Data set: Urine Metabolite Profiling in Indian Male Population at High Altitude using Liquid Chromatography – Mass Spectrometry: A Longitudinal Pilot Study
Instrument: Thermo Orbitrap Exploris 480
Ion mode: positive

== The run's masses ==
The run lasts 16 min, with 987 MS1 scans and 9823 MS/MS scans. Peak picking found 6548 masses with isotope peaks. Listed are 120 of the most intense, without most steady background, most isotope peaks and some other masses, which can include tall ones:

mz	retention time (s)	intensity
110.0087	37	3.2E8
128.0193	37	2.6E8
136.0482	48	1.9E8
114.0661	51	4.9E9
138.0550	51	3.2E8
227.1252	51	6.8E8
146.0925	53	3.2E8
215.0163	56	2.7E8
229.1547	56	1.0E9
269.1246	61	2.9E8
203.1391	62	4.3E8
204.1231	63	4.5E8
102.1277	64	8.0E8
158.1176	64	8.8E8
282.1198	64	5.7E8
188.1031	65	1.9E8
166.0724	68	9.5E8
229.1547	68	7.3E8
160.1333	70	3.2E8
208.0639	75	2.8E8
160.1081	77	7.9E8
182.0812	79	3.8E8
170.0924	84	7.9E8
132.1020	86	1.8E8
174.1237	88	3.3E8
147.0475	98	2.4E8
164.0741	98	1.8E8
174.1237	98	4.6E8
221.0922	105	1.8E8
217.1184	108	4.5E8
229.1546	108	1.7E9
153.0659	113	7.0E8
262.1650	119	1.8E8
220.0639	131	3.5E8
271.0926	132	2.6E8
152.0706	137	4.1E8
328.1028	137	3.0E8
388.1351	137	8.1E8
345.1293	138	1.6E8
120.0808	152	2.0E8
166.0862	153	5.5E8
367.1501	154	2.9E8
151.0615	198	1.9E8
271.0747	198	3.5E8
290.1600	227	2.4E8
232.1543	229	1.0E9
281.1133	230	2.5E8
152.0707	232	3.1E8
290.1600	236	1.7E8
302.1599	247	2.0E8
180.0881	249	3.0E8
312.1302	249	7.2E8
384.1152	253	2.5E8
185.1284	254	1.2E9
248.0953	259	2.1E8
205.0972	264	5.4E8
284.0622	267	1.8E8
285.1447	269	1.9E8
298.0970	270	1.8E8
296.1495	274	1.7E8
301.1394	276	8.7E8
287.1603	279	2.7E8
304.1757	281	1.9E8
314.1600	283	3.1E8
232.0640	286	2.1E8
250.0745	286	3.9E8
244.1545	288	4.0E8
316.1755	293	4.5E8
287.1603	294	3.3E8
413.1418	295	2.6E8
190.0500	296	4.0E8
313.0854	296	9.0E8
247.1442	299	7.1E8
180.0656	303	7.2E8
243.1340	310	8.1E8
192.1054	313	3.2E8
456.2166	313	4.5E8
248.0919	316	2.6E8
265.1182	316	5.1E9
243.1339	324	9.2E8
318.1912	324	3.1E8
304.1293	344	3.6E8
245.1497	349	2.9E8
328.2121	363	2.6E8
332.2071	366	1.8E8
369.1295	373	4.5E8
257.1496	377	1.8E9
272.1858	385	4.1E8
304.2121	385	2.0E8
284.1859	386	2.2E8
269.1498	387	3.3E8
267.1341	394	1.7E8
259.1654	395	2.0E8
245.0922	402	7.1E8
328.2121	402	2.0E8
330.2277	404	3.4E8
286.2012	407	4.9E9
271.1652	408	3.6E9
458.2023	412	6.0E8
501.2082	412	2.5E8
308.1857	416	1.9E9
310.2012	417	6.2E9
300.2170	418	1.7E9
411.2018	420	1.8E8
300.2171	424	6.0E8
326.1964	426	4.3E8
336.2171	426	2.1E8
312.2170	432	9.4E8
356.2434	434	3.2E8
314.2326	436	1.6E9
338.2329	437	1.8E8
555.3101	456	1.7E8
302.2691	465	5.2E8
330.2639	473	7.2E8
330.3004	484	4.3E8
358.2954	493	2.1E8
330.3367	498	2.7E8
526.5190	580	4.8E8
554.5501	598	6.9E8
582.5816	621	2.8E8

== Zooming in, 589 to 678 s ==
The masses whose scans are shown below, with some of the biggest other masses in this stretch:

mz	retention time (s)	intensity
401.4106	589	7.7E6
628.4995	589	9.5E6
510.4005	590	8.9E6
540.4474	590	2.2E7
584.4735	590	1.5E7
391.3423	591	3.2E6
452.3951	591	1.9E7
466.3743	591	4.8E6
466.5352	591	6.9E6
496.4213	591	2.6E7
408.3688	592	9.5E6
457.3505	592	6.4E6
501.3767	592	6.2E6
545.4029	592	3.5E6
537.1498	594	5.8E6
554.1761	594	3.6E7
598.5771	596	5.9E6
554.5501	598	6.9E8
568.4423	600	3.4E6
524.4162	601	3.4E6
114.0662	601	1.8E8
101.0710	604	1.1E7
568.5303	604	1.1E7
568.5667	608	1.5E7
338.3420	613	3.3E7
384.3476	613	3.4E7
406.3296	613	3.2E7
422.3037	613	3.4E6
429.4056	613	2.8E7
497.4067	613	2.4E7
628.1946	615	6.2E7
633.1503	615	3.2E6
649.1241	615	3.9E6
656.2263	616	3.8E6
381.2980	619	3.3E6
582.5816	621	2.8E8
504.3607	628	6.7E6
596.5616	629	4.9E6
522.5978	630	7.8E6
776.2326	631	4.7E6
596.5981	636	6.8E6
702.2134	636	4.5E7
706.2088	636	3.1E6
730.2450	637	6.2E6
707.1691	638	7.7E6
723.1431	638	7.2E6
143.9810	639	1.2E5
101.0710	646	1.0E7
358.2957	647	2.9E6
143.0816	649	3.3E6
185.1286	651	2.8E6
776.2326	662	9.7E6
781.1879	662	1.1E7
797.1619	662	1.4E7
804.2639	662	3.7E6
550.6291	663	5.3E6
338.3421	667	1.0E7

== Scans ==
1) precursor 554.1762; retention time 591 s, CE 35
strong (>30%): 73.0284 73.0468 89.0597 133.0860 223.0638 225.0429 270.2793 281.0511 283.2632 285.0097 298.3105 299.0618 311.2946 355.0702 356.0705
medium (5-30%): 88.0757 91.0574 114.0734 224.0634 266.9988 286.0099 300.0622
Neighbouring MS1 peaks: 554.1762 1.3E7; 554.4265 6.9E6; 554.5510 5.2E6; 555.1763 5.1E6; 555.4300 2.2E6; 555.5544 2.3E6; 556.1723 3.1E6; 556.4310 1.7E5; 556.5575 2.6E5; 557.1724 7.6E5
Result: By mass alone: 133.0860 C6H13O3+, 89.0597 C4H9O2+, 88.0757 C4H10NO+, 73.0284 C3H5O2+. No formula scored well. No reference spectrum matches.

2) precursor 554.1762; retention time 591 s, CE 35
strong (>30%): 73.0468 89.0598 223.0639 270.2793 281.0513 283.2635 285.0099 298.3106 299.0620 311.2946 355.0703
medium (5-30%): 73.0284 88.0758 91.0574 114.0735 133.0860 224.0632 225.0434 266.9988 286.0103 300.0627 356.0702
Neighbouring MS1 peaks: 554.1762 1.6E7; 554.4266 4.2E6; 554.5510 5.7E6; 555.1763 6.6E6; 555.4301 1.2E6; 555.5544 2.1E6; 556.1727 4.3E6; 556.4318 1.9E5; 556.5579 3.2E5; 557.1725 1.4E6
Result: By mass alone: 133.0860 C6H13O3+, 89.0598 C4H9O2+, 88.0758 C4H10NO+, 73.0284 C3H5O2+. No formula scored well. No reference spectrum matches.

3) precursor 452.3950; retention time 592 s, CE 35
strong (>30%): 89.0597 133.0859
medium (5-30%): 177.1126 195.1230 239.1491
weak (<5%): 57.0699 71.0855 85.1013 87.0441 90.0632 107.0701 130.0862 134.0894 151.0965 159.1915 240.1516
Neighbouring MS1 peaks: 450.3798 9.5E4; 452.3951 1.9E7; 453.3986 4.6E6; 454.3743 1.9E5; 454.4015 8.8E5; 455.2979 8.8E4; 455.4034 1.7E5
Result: [M+NH4]+ of C24H50O6; probably CCCCCCCCCCCCCCOCCOCCOCCOCCOCCO or a near isomer. Estimated probability 0.74.
Peaks:
- m/z 239.1491 C10H23O6+
- m/z 195.1230 C8H19O5+
- m/z 151.0965 C6H15O4+

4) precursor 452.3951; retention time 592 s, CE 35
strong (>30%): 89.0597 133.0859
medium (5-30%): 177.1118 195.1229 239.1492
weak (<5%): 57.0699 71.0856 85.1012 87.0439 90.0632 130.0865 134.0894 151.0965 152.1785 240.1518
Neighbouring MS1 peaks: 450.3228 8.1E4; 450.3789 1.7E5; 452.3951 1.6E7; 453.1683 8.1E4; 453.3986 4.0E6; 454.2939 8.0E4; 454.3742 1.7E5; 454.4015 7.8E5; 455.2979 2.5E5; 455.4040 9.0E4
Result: [M+NH4]+ of C24H50O6; probably CCCCCCCCCCCCCCOCCOCCOCCOCCOCCO or a near isomer. Estimated probability 0.74.
Peaks:
- m/z 239.1492 C10H23O6+
- m/z 195.1229 C8H19O5+
- m/z 151.0965 C6H15O4+

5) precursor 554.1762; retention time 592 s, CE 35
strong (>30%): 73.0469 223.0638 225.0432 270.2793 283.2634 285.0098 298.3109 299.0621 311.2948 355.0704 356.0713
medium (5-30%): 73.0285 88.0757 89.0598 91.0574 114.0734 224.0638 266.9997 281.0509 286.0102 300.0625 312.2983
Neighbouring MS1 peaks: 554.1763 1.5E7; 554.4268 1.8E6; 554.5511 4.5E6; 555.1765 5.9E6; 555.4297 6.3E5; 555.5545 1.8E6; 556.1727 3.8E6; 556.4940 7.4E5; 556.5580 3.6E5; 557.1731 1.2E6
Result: By mass alone: 89.0598 C4H9O2+, 88.0757 C4H10NO+, 73.0285 C3H5O2+. No formula scored well. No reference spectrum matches.

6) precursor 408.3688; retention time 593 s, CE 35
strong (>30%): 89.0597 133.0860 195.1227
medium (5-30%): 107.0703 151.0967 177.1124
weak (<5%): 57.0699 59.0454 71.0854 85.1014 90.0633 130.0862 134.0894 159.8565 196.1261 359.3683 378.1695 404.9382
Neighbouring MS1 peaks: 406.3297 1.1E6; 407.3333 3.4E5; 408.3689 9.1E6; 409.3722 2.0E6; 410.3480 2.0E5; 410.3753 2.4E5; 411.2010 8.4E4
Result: Tentatively 2-[2-[2-(2-tetradecoxyethoxy)ethoxy]ethoxy]ethanol, CCCCCCCCCCCCCCOCCOCCOCCOCCO or a related isomer (C22H46O5, [M+NH4]+). Estimated probability 0.65. Class: Organooxygen compounds.
Peaks:
- m/z 195.1227 C8H19O5+
- m/z 151.0967 C6H15O4+
- m/z 107.0703 C4H11O3+

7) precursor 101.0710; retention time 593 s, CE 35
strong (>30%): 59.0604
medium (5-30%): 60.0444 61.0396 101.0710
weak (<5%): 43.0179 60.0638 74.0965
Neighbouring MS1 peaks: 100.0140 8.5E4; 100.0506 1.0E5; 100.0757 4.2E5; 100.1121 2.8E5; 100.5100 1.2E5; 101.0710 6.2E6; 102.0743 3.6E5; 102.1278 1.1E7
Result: C4H9N2O+; most likely C4H8N2O as [M+H]+. No structure assigned. Estimated probability 0.81. Class: Carboxylic acids and derivatives.
Ranked candidates for C4H8N2O [M+H]+:
- N-(1-aminoethylidene)acetamide, CC(=O)N=C(C)N (0.20)
- N-(methyliminomethyl)acetamide, CN=CNC(C)=O (0.05)
- other (0.75)
Peaks:
- m/z 101.0710 C4H9N2O+ (precursor)
- m/z 60.0444 C2H6NO+
- m/z 59.0604 C2H7N2+

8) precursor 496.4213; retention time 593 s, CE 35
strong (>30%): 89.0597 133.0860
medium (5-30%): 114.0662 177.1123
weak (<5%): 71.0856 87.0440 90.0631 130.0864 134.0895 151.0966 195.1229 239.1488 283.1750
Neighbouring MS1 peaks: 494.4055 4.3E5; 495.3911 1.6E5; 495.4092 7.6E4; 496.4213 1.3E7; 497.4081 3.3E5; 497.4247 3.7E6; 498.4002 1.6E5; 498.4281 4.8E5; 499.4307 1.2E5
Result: C26H58NO7+; most likely C26H54O7 as [M+NH4]+. No structure assigned. Estimated probability 0.90.
Peaks:
- m/z 283.1750 C12H27O7+

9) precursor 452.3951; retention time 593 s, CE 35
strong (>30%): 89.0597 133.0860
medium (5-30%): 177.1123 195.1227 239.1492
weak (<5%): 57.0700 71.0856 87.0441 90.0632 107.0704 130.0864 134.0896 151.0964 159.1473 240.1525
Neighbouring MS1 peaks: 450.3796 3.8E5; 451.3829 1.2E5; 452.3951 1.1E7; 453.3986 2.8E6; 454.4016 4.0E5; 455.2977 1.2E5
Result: [M+NH4]+ of C24H50O6; probably CCCCCCCCCCCCCCOCCOCCOCCOCCOCCO or a near isomer. Estimated probability 0.74. Class: Organooxygen compounds.
Peaks:
- m/z 239.1492 C10H23O6+
- m/z 195.1227 C8H19O5+
- m/z 151.0964 C6H15O4+

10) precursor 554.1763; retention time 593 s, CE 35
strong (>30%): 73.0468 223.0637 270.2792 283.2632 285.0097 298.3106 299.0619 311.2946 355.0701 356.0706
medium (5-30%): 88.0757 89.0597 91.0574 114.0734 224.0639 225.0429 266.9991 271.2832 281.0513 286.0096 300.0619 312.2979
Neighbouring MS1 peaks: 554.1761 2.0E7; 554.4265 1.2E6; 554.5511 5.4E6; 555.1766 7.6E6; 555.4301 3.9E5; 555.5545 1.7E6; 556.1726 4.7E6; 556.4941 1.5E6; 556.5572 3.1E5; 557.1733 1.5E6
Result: By mass alone: 89.0597 C4H9O2+, 88.0757 C4H10NO+. No formula scored well. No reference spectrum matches.

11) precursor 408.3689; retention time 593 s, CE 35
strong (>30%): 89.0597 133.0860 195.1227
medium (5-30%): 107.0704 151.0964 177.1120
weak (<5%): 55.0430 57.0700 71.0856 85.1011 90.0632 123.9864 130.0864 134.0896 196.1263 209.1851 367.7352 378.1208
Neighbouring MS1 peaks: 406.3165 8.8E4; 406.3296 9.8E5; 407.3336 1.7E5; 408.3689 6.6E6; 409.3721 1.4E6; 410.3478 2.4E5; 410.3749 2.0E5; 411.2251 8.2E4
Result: Tentatively 2-[2-[2-(2-tetradecoxyethoxy)ethoxy]ethoxy]ethanol, CCCCCCCCCCCCCCOCCOCCOCCOCCO or a related isomer (C22H46O5, [M+NH4]+). Estimated probability 0.65.
Peaks:
- m/z 195.1227 C8H19O5+
- m/z 151.0964 C6H15O4+
- m/z 107.0704 C4H11O3+

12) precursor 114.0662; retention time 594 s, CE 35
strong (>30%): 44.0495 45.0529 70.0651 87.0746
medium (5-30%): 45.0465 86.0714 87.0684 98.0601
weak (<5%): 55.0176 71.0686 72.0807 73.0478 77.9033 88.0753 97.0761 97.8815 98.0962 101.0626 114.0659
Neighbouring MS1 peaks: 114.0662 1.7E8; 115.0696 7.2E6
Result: Tentatively Creatinine, CN1CC(=O)NC1=N or a related isomer (C4H7N3O, [M+H]+).

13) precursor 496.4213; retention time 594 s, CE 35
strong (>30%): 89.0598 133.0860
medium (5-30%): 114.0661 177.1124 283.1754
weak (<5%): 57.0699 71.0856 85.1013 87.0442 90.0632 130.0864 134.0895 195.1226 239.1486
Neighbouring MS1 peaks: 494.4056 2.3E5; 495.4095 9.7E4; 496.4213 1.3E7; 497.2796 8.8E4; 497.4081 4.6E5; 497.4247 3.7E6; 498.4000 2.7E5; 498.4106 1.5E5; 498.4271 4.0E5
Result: C26H58NO7+; most likely C26H54O7 as [M+NH4]+. No structure assigned. Estimated probability 0.90.
Peaks:
- m/z 283.1754 C12H27O7+

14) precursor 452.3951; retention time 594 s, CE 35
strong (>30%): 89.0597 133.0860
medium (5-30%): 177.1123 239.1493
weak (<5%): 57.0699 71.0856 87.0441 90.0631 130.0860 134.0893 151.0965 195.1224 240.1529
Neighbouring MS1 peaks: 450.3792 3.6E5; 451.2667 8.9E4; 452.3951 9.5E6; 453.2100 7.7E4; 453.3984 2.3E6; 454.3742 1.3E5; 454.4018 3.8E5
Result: [M+NH4]+ of C24H50O6; probably CCCCCCCCCCCCCCOCCOCCOCCOCCOCCO or a near isomer. Estimated probability 0.74. Class: Organooxygen compounds.
Peaks:
- m/z 239.1493 C10H23O6+
- m/z 195.1224 C8H19O5+
- m/z 151.0965 C6H15O4+

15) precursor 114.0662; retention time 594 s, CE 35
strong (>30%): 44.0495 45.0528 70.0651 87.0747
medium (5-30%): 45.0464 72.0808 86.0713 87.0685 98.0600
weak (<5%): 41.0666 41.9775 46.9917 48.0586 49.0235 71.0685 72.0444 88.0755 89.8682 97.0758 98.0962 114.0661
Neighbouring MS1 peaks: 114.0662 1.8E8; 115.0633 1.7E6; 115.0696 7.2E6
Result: Tentatively Creatinine, CN1CC(=O)NC1=N or a related isomer (C4H7N3O, [M+H]+).

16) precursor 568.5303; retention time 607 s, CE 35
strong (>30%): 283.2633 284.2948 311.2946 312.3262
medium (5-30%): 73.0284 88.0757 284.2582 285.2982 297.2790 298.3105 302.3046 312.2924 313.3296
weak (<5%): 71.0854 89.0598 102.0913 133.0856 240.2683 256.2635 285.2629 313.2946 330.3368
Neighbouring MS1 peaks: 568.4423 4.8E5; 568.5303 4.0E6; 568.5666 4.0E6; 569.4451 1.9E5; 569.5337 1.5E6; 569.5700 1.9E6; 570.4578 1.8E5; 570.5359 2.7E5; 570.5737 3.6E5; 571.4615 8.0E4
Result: C35H70NO4+; most likely C35H69NO4 as [M+H]+. No structure assigned. Estimated probability 0.72. The spectrum may be mixed.
Peaks:
- m/z 330.3368 C20H44NO2+
- m/z 312.3262 C20H42NO+
- m/z 311.2946 C20H39O2+
- m/z 302.3046 C18H40NO2+
- m/z 298.3105 C19H40NO+
- m/z 297.2790 C19H37O2+
- m/z 284.2948 C18H38NO+
- m/z 284.2582 C17H34NO2+
- m/z 283.2633 C18H35O2+
- m/z 102.0913 C5H12NO+
- m/z 88.0757 C4H10NO+
- m/z 73.0284 C3H5O2+

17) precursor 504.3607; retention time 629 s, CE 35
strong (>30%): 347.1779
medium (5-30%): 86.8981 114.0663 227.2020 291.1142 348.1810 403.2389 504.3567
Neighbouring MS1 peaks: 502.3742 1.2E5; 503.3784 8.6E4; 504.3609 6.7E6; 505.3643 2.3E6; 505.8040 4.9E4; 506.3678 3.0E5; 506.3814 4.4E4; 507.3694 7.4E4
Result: By mass alone: 114.0663 C4H8N3O+. Formula candidates: C30H51NO3P+, score 0.21. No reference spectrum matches.

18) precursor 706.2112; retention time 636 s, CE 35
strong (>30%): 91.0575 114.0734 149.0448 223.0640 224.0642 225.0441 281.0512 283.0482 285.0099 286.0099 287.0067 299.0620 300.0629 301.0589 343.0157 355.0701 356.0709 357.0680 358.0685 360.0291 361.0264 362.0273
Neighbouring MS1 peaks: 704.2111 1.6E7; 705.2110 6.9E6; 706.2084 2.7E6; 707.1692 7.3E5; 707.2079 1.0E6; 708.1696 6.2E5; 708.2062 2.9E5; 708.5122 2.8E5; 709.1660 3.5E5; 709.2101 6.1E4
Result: By mass alone: 149.0448 C5H9O5+. No formula scored well. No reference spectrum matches.

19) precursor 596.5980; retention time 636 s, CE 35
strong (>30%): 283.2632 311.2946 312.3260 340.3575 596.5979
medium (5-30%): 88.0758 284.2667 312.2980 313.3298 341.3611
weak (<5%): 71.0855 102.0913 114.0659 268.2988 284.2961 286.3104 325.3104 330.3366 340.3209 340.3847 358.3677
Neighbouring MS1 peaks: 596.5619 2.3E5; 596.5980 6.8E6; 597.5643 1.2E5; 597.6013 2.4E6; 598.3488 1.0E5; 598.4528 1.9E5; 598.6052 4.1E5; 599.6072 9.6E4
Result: The ion is C38H78NO3+. Estimated probability 1.00.
Peaks:
- m/z 596.5979 C38H78NO3+ (precursor)
- m/z 358.3677 C22H48NO2+
- m/z 340.3575 C22H46NO+
- m/z 330.3366 C20H44NO2+
- m/z 312.3260 C20H42NO+
- m/z 311.2946 C20H39O2+
- m/z 283.2632 C18H35O2+

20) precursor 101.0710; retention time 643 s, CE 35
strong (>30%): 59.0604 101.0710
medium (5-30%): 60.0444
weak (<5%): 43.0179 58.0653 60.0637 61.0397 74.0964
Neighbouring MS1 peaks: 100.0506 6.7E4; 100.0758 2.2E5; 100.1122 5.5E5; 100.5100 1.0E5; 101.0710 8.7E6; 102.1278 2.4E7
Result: The ion is C4H9N2O+. Estimated probability 1.00.
Peaks:
- m/z 101.0710 C4H9N2O+ (precursor)
- m/z 60.0444 C2H6NO+
- m/z 59.0604 C2H7N2+

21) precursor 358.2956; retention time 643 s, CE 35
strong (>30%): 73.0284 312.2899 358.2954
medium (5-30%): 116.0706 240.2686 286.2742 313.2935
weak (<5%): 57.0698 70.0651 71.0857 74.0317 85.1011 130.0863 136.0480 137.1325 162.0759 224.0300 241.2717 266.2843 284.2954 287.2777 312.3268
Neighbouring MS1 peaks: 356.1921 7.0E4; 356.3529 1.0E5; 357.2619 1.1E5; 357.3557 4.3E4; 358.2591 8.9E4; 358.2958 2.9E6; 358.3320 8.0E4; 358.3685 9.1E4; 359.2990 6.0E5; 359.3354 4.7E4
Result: Tentative composition C20H40NO4+. Estimated probability 0.51.
Peaks:
- m/z 358.2954 C20H40NO4+ (precursor)
- m/z 312.2899 C19H38NO2+
- m/z 286.2742 C17H36NO2+
- m/z 240.2686 C16H34N+
- m/z 116.0706 C5H10NO2+
- m/z 73.0284 C3H5O2+
- m/z 71.0857 C5H11+
- m/z 57.0698 C4H9+

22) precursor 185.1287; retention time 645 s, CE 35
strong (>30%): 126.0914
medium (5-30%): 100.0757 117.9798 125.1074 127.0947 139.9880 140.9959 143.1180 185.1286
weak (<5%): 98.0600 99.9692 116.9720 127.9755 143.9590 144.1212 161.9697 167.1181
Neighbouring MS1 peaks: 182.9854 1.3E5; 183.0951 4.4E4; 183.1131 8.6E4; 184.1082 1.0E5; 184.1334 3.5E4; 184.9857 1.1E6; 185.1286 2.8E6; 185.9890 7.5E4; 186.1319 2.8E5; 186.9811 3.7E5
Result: Tentatively N-[3-(2-oxopyrrolidin-1-yl)propyl]acetamide, CC(=O)NCCCN1CCCC1=O (C9H16N2O2, [M+H]+). Estimated probability 0.64.
Ranked candidates for C9H16N2O2 [M+H]+:
- N-[3-(2-oxopyrrolidin-1-yl)propyl]acetamide, CC(=O)NCCCN1CCCC1=O (0.64)
- other (0.36)
Peaks:
- m/z 185.1286 C9H17N2O2+ (precursor)
- m/z 143.1180 C7H15N2O+
- m/z 126.0914 C7H12NO+
- m/z 125.1074 C7H13N2+
- m/z 100.0757 C5H10NO+

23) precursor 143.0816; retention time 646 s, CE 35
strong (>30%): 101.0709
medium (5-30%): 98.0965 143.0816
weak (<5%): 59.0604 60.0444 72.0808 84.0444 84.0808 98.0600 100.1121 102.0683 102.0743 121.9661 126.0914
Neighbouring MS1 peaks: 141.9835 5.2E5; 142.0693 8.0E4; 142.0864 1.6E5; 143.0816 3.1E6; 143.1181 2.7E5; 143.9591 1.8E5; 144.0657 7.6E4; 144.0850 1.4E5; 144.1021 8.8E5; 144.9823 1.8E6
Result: C6H11N2O2+; most likely C6H10N2O2 as [M+H]+. No structure assigned. Estimated probability 0.91.
Ranked candidates for C6H10N2O2 [M+H]+:
- N-[(Z)-2-acetamidoethenyl]acetamide, CC(=O)NC=CNC(C)=O (0.22)
- CC(=O)N=C(C)NC(C)=O (in silico) (0.09)
- other (0.69)
Peaks:
- m/z 143.0816 C6H11N2O2+ (precursor)
- m/z 101.0709 C4H9N2O+

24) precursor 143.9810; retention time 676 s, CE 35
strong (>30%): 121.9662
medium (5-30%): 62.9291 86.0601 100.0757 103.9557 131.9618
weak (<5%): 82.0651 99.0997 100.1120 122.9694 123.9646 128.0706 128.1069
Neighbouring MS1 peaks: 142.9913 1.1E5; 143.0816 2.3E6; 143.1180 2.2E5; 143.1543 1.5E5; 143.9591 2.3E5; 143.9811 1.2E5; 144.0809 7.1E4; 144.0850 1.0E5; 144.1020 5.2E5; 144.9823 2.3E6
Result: Reads as inorganic or metal-containing ion. Estimated probability 0.80. The spectrum may be mixed.

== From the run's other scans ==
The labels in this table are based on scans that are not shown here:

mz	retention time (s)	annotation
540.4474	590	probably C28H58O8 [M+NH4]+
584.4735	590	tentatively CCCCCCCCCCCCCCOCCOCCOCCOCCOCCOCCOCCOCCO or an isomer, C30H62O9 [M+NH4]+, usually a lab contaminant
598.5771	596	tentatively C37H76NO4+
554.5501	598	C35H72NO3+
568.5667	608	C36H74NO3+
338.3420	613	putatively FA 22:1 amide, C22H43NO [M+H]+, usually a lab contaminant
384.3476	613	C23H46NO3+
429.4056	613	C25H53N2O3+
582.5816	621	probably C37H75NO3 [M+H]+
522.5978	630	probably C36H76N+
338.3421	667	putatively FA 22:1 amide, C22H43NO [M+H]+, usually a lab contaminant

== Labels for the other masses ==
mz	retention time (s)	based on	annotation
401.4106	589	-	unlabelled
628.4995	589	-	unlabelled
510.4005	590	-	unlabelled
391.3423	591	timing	probably [M+H]+ of the molecule that gives 408.3688 (C22H46O5), usually a lab contaminant
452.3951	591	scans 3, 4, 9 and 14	likely CCCCCCCCCCCCCCOCCOCCOCCOCCOCCO or an isomer, C24H50O6 [M+NH4]+, usually a lab contaminant
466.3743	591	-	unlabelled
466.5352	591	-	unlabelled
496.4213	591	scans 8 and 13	probably C26H54O7 [M+NH4]+
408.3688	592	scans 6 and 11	tentatively 2-[2-[2-(2-tetradecoxyethoxy)ethoxy]ethoxy]ethanol or an isomer, C22H46O5 [M+NH4]+, usually a lab contaminant
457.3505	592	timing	probably [M+Na]+ of the molecule that gives 452.3951 (likely CCCCCCCCCCCCCCOCCOCCOCCOCCOCCO or an isomer), usually a lab contaminant
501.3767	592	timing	probably [M+Na]+ of the molecule that gives 496.4213 (C26H54O7)
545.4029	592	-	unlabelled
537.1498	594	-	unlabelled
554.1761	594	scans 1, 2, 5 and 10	unlabelled
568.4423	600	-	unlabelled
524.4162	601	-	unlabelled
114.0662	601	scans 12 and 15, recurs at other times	tentatively Creatinine or an isomer, C4H7N3O [M+H]+ (perhaps background, or a peak's tail)
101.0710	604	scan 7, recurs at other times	probably C4H8N2O [M+H]+ (perhaps background, or a peak's tail)
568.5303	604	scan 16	probably C35H69NO4 [M+H]+ (the spectrum may be mixed)
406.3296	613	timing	probably [M+Na]+ of the molecule that gives 384.3476 (C23H45NO3)
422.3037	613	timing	probably [M+K]+ of the molecule that gives 384.3476 (C23H45NO3)
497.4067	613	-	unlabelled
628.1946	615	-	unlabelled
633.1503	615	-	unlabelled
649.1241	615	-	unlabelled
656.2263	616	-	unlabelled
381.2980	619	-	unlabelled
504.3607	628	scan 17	unlabelled
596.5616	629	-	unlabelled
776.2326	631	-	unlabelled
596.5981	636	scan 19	C38H78NO3+
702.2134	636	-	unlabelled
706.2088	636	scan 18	unlabelled
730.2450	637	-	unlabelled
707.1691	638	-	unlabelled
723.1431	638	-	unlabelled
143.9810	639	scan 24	probably an inorganic or metal-containing ion
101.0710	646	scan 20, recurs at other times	C4H9N2O+ (perhaps background, or a peak's tail)
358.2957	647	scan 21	tentatively C20H40NO4+
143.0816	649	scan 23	probably C6H10N2O2 [M+H]+
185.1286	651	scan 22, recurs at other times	tentatively N-[3-(2-oxopyrrolidin-1-yl)propyl]acetamide, C9H16N2O2 [M+H]+ (perhaps background, or a peak's tail)
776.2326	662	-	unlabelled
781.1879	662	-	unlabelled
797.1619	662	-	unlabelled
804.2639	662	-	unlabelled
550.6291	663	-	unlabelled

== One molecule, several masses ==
- At 591 s, 2 masses probably come from one molecule, likely CCCCCCCCCCCCCCOCCOCCOCCOCCOCCO or an isomer (C24H50O6), usually a lab contaminant: 452.3951 [M+NH4]+ and 457.3505 [M+Na]+.
- At 591 s, 2 masses probably come from one molecule, C26H54O7: 496.4213 [M+NH4]+ and 501.3767 [M+Na]+.
- At 592 s, 2 masses probably come from one molecule, tentatively 2-[2-[2-(2-tetradecoxyethoxy)ethoxy]ethoxy]ethanol or an isomer (C22H46O5), usually a lab contaminant: 408.3688 [M+NH4]+ and 391.3423 [M+H]+.
- At 613 s, 3 masses probably come from one molecule, C23H45NO3: 384.3476 [M+H]+, 406.3296 [M+Na]+ and 422.3037 [M+K]+.